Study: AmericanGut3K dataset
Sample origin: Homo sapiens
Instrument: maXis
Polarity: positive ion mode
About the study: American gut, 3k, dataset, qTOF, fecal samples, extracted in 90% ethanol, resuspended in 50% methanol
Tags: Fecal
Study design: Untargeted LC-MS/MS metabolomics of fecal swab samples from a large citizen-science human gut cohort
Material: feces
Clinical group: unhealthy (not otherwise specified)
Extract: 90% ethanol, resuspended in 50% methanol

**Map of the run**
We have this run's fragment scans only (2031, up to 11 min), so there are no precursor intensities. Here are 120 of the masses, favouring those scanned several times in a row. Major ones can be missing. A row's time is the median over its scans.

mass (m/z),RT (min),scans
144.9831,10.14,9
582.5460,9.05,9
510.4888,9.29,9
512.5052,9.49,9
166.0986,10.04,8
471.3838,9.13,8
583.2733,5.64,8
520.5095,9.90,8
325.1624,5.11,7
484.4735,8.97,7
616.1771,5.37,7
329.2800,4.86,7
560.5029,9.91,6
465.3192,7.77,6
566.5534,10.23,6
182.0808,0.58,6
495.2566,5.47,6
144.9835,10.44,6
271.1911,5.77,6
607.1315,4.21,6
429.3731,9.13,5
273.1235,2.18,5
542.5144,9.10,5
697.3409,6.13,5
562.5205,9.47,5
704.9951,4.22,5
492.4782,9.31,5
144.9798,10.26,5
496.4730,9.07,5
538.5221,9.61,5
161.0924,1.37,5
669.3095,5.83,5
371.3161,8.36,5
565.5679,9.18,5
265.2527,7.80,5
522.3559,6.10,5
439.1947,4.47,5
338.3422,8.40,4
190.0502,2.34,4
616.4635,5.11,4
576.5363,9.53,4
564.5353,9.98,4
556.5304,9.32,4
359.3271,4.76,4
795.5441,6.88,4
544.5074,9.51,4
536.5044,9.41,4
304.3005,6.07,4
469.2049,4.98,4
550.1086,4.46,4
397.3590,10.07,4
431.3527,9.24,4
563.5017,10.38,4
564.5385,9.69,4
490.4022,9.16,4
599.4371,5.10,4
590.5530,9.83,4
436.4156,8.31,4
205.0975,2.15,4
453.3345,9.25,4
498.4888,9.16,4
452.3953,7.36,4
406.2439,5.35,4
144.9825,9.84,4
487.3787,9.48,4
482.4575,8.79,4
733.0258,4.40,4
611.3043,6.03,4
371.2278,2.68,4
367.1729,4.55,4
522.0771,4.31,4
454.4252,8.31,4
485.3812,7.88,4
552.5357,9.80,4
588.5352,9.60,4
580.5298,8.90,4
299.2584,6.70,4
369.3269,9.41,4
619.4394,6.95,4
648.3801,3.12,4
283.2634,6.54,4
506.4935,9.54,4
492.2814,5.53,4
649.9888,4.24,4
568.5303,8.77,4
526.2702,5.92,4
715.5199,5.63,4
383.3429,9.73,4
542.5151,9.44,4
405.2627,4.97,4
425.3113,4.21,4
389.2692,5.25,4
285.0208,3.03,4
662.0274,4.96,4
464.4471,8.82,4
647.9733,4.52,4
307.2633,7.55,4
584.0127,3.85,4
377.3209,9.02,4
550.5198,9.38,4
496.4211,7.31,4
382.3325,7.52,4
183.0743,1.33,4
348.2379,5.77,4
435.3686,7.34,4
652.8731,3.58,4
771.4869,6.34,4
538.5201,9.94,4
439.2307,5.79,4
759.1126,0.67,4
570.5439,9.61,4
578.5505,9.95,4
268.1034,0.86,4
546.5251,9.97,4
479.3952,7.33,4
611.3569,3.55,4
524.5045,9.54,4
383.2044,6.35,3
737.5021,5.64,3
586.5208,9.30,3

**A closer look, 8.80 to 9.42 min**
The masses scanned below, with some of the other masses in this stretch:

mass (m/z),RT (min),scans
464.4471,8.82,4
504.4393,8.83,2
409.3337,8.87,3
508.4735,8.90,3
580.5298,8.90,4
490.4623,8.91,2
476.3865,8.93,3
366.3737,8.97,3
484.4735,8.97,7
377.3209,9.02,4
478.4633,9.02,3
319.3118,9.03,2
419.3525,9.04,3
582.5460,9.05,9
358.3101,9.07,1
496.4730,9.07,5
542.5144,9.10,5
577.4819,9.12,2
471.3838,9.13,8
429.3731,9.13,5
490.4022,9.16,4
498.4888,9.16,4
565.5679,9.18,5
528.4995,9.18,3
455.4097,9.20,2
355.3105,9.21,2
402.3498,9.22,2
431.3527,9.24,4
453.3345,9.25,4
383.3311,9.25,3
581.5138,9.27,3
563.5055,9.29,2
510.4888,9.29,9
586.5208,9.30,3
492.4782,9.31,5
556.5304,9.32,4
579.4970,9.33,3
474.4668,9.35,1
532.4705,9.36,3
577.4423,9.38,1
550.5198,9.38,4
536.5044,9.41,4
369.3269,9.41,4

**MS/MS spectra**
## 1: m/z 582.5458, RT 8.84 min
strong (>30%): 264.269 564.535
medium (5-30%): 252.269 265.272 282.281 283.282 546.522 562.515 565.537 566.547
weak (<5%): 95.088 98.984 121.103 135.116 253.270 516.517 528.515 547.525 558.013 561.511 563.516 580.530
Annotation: Probably Cer 36:1;O3, C36H71NO4, as [M+H]+. A better scan would help confirm this.
Peaks:
- 564.535 C36H70NO3+ (loss of H2O)
- 264.269 C18H34N+
- 252.269 C17H34N+

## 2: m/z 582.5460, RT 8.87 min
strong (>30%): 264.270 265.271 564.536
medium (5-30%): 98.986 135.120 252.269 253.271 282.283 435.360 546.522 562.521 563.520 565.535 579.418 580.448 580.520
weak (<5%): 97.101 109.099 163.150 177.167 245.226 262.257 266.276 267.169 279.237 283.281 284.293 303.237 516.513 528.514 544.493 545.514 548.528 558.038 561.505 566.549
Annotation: A weak lead: Cer 36:1;O3, C36H71NO4, [M+H]+. A better scan would help confirm this.
Peaks:
- 564.536 C36H70NO3+ (loss of H2O)
- 264.270 C18H34N+
- 252.269 C17H34N+

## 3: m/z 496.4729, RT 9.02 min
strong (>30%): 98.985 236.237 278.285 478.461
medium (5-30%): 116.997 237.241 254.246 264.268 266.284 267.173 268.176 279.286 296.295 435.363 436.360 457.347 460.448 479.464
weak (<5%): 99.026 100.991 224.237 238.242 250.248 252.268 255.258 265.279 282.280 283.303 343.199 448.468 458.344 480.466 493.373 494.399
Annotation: Composition C31H62NO3+; not identified further.

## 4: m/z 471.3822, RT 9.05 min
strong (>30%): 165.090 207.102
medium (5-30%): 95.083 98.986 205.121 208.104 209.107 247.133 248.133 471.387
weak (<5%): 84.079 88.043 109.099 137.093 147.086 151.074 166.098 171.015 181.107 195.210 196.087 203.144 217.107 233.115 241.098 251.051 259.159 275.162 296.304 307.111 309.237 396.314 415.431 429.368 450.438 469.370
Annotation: Ion C31H51O3+, likely [M+H]+ of C31H50O3; structure open. A better scan would help confirm this.
Peaks:
- 471.387 C31H51O3+ precursor
- 247.133 C15H19O3+
- 207.102 C12H15O3+
Chance of each structure for C31H50O3 [M+H]+:
- C=C(C)CCCC(C)CCCC(C)CCCC1(C)CCc2c(C)c(OC(C)=O)c(C)c(C)c2O1, p=23%
- CC(=O)Oc1c(C)c(C)c2c(c1C)CCC(C)(CCCC(C)CCCC(C)CCC=C(C)C)O2, p=10%
- CCCCCCCCCCCCCC=CCC1(C)CCc2c(C)c(OC(C)=O)c(C)c(C)c2O1, p=4%
- CC(=O)Oc1c(C)c(C)c2c(c1C)C=CC(C)(CCCC(C)CCCC(C)CCCC(C)C)O2 (in silico), p=3%
- not listed, p=60%

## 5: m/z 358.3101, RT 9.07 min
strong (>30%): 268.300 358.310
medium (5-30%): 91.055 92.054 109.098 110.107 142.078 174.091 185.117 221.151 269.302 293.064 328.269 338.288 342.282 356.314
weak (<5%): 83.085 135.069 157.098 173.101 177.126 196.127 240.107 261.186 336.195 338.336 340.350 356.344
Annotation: By mass alone: 157.098 C7H13N2O2+, 91.055 C7H7+, 83.085 C6H11+. Often a marker: 91.055 (benzyl or tropylium); isomers are possible.

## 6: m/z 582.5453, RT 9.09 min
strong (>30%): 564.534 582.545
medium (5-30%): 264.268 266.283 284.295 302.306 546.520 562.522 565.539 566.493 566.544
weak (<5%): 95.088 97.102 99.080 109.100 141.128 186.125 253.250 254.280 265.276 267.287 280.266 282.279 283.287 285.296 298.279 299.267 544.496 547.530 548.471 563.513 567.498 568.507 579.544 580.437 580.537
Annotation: Ion C36H72NO4+, likely [M+H]+ of C36H71NO4; structure open.
Peaks:
- 582.545 C36H72NO4+ precursor
- 564.534 C36H70NO3+ (loss of H2O)
- 302.306 C18H40NO2+
- 284.295 C18H38NO+
- 97.102 C7H13+

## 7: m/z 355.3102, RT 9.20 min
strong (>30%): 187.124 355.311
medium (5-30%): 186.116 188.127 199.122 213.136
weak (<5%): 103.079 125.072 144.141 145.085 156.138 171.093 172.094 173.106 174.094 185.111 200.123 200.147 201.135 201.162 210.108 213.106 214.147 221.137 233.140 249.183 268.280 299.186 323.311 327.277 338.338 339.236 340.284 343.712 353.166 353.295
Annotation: Tentative composition C24H39N2+. A better scan would help confirm this.
Peaks:
- 355.311 C24H39N2+ precursor
- 187.124 C12H15N2+ (loss of C12H24)
- 186.116 C12H14N2+•

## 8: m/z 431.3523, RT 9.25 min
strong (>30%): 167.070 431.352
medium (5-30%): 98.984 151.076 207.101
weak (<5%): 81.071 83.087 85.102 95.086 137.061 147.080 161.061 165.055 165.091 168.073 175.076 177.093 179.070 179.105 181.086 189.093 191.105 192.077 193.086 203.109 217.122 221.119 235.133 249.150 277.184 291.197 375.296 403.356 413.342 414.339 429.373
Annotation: Composition C28H47O3+; not identified further. A better scan would help confirm this.
Peaks:
- 431.352 C28H47O3+ precursor
- 413.342 C28H45O2+ (loss of H2O)
- 403.356 C27H47O2+ (loss of CO)
- 217.122 C14H17O2+
- 207.101 C12H15O3+
- 193.086 C11H13O3+
- 181.086 C10H13O3+
- 179.070 C10H11O3+
- 175.076 C11H11O2+
- 167.070 C9H11O3+
- 165.091 C10H13O2+
- 165.055 C9H9O3+
- 151.076 C9H11O2+
- 95.086 C7H11+
- 85.102 C6H13+

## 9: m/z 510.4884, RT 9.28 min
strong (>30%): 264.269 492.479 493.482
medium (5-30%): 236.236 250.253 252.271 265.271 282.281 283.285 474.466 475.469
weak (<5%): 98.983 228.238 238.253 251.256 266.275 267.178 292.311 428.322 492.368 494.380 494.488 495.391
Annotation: The fragments point to ceramide: Cer 18:1;O2/14:0, C32H63NO3, [M+H]+.
Peaks:
- 492.479 C32H62NO2+ (loss of H2O)
- 282.281 C18H36NO+
- 264.269 C18H34N+
- 250.253 C17H32N+

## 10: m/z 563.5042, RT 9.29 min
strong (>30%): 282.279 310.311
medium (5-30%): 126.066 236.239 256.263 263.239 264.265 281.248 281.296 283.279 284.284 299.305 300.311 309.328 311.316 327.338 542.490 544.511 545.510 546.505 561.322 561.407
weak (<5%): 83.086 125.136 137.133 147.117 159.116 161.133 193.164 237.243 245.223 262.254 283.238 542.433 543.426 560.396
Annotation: Tentative composition C36H67O4+. Another ion of the same compound would help confirm this. Much of the strong signal is not assigned to this ion.

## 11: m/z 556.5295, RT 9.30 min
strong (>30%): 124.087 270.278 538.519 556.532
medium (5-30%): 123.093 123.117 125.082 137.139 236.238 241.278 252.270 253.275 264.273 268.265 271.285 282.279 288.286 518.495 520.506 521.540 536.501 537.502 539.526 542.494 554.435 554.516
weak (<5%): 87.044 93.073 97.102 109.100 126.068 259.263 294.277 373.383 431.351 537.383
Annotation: Composition C34H70NO4+; not identified further. A better scan would help confirm this.

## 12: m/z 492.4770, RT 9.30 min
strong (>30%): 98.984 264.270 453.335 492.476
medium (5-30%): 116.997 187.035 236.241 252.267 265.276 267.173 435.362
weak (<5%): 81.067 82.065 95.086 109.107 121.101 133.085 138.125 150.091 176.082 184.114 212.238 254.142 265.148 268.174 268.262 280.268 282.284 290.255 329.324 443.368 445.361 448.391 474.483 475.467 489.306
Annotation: Comes out with scan 9, and the two masses fit one molecule, C32H63NO3, as [M+H]+ there and [M+H-H2O]+ here. So this ion is probably C32H62NO2+.

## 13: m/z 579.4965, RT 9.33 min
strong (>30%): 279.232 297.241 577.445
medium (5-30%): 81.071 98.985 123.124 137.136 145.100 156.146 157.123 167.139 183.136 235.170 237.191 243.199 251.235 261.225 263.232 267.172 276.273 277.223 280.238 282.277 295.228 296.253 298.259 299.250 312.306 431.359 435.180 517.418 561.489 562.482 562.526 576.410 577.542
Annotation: Tentative composition C36H67O5+. A better scan would help confirm this.

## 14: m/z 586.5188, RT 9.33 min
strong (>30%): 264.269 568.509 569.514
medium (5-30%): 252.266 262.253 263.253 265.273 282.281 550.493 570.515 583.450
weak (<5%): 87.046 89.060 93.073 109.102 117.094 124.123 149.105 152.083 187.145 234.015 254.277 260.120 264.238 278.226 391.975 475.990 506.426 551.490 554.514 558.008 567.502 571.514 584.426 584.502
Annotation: Ion C38H68NO3+, likely [M+H]+ of C38H67NO3; structure open. A better scan would help confirm this.
Peaks:
- 568.509 C38H66NO2+ (loss of H2O)
- 264.269 C18H34N+
- 262.253 C18H32N+

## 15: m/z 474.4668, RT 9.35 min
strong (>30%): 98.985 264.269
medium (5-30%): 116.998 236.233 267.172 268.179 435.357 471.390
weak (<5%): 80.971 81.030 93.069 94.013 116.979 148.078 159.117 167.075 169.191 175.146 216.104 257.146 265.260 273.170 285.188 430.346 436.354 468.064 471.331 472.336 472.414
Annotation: Appears at about the same time as scan 9, and the two masses fit one molecule, C32H63NO3, as [M+H]+ there and [M+H-2H2O]+ here. That would make the ion C32H60NO+.

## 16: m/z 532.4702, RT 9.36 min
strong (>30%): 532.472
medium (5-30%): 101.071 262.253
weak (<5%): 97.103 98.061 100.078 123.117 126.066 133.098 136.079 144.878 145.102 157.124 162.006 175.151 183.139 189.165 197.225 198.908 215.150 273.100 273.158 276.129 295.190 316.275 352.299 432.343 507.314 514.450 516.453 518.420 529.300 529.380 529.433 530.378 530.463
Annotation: Comes out with scan 9, and the two masses fit one molecule, C32H63NO3, as [M+H]+ there and [M+Na]+ here. That would make the ion C32H63NNaO3+.

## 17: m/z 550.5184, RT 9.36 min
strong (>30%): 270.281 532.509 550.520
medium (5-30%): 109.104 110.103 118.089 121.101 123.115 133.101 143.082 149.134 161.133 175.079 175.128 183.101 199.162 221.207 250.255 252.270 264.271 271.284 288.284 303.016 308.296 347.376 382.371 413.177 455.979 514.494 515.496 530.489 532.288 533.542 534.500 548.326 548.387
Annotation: Tentative composition C35H68NO3+. A better scan would help confirm this.

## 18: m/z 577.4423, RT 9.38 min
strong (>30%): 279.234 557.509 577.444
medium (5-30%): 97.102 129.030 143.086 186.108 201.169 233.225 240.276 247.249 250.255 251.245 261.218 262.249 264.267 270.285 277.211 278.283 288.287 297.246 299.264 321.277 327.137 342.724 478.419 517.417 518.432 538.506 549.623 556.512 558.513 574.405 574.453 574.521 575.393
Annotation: Tentative composition C33H62NaO6+. Another ion of the same compound would help confirm this.

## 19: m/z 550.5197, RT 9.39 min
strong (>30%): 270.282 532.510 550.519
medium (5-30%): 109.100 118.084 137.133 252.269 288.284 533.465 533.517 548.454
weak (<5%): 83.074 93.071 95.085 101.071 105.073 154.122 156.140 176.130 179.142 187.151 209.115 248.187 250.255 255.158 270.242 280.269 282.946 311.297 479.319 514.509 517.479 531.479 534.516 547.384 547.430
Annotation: Ion C35H68NO3+, likely [M+H]+ of C35H67NO3; structure open.
Peaks:
- 550.519 C35H68NO3+ precursor
- 532.510 C35H66NO2+ (loss of H2O)
- 270.242 C16H32NO2+
- 252.269 C17H34N+
- 154.122 C9H16NO+
- 137.133 C10H17+
- 95.085 C7H11+

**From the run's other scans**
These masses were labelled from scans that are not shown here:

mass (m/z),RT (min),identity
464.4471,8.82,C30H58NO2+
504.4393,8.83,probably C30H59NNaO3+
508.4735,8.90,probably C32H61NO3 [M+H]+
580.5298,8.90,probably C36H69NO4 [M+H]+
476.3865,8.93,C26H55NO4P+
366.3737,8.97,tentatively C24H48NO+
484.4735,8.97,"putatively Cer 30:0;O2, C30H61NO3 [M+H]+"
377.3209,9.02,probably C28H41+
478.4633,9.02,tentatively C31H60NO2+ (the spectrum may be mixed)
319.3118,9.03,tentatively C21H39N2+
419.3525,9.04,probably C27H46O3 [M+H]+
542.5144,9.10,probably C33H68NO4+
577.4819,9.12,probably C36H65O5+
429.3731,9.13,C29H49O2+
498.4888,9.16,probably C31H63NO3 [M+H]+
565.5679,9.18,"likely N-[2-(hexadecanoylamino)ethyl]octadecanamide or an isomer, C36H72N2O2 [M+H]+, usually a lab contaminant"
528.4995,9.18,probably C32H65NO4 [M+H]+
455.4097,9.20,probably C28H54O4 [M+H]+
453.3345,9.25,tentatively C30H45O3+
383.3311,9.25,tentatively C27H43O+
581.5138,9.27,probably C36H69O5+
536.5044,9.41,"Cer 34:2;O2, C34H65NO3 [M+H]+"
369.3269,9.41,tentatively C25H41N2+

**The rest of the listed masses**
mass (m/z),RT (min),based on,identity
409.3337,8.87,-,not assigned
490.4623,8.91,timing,probably [M+H-H2O]+ of the molecule that gives 508.4735 (C32H61NO3)
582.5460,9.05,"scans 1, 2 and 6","likely Cer 36:1;O3, C36H71NO4 [M+H]+"
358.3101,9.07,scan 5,not assigned
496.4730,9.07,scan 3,probably C31H62NO3+
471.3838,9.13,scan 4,probably C31H50O3 [M+H]+
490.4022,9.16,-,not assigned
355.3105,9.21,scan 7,tentatively C24H39N2+
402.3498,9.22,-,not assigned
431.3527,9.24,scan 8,probably C28H47O3+
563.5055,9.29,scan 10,tentatively C36H67O4+ (the spectrum may be mixed)
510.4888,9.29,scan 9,"Cer 18:1;O2/14:0, C32H63NO3 [M+H]+"
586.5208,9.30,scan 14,probably C38H67NO3 [M+H]+
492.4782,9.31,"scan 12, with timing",probably [M+H-H2O]+ of the molecule that gives 510.4888 (Cer 18:1;O2/14:0)
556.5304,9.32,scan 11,probably C34H70NO4+
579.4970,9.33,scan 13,tentatively C36H67O5+
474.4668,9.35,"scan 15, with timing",probably [M+H-2H2O]+ of the molecule that gives 510.4888 (Cer 18:1;O2/14:0)
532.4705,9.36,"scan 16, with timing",probably [M+Na]+ of the molecule that gives 510.4888 (Cer 18:1;O2/14:0)
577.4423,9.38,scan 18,tentatively C33H62NaO6+
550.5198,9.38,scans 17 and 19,probably C35H67NO3 [M+H]+

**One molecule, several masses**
- At 8.90 min, 2 masses probably come from one molecule, C32H61NO3: 508.4735 [M+H]+ and 490.4623 [M+H-H2O]+.
- At 9.29 min, 4 masses probably come from one molecule, Cer 18:1;O2/14:0 (C32H63NO3): 510.4888 [M+H]+, 532.4705 [M+Na]+, 492.4782 [M+H-H2O]+ and 474.4668 [M+H-2H2O]+.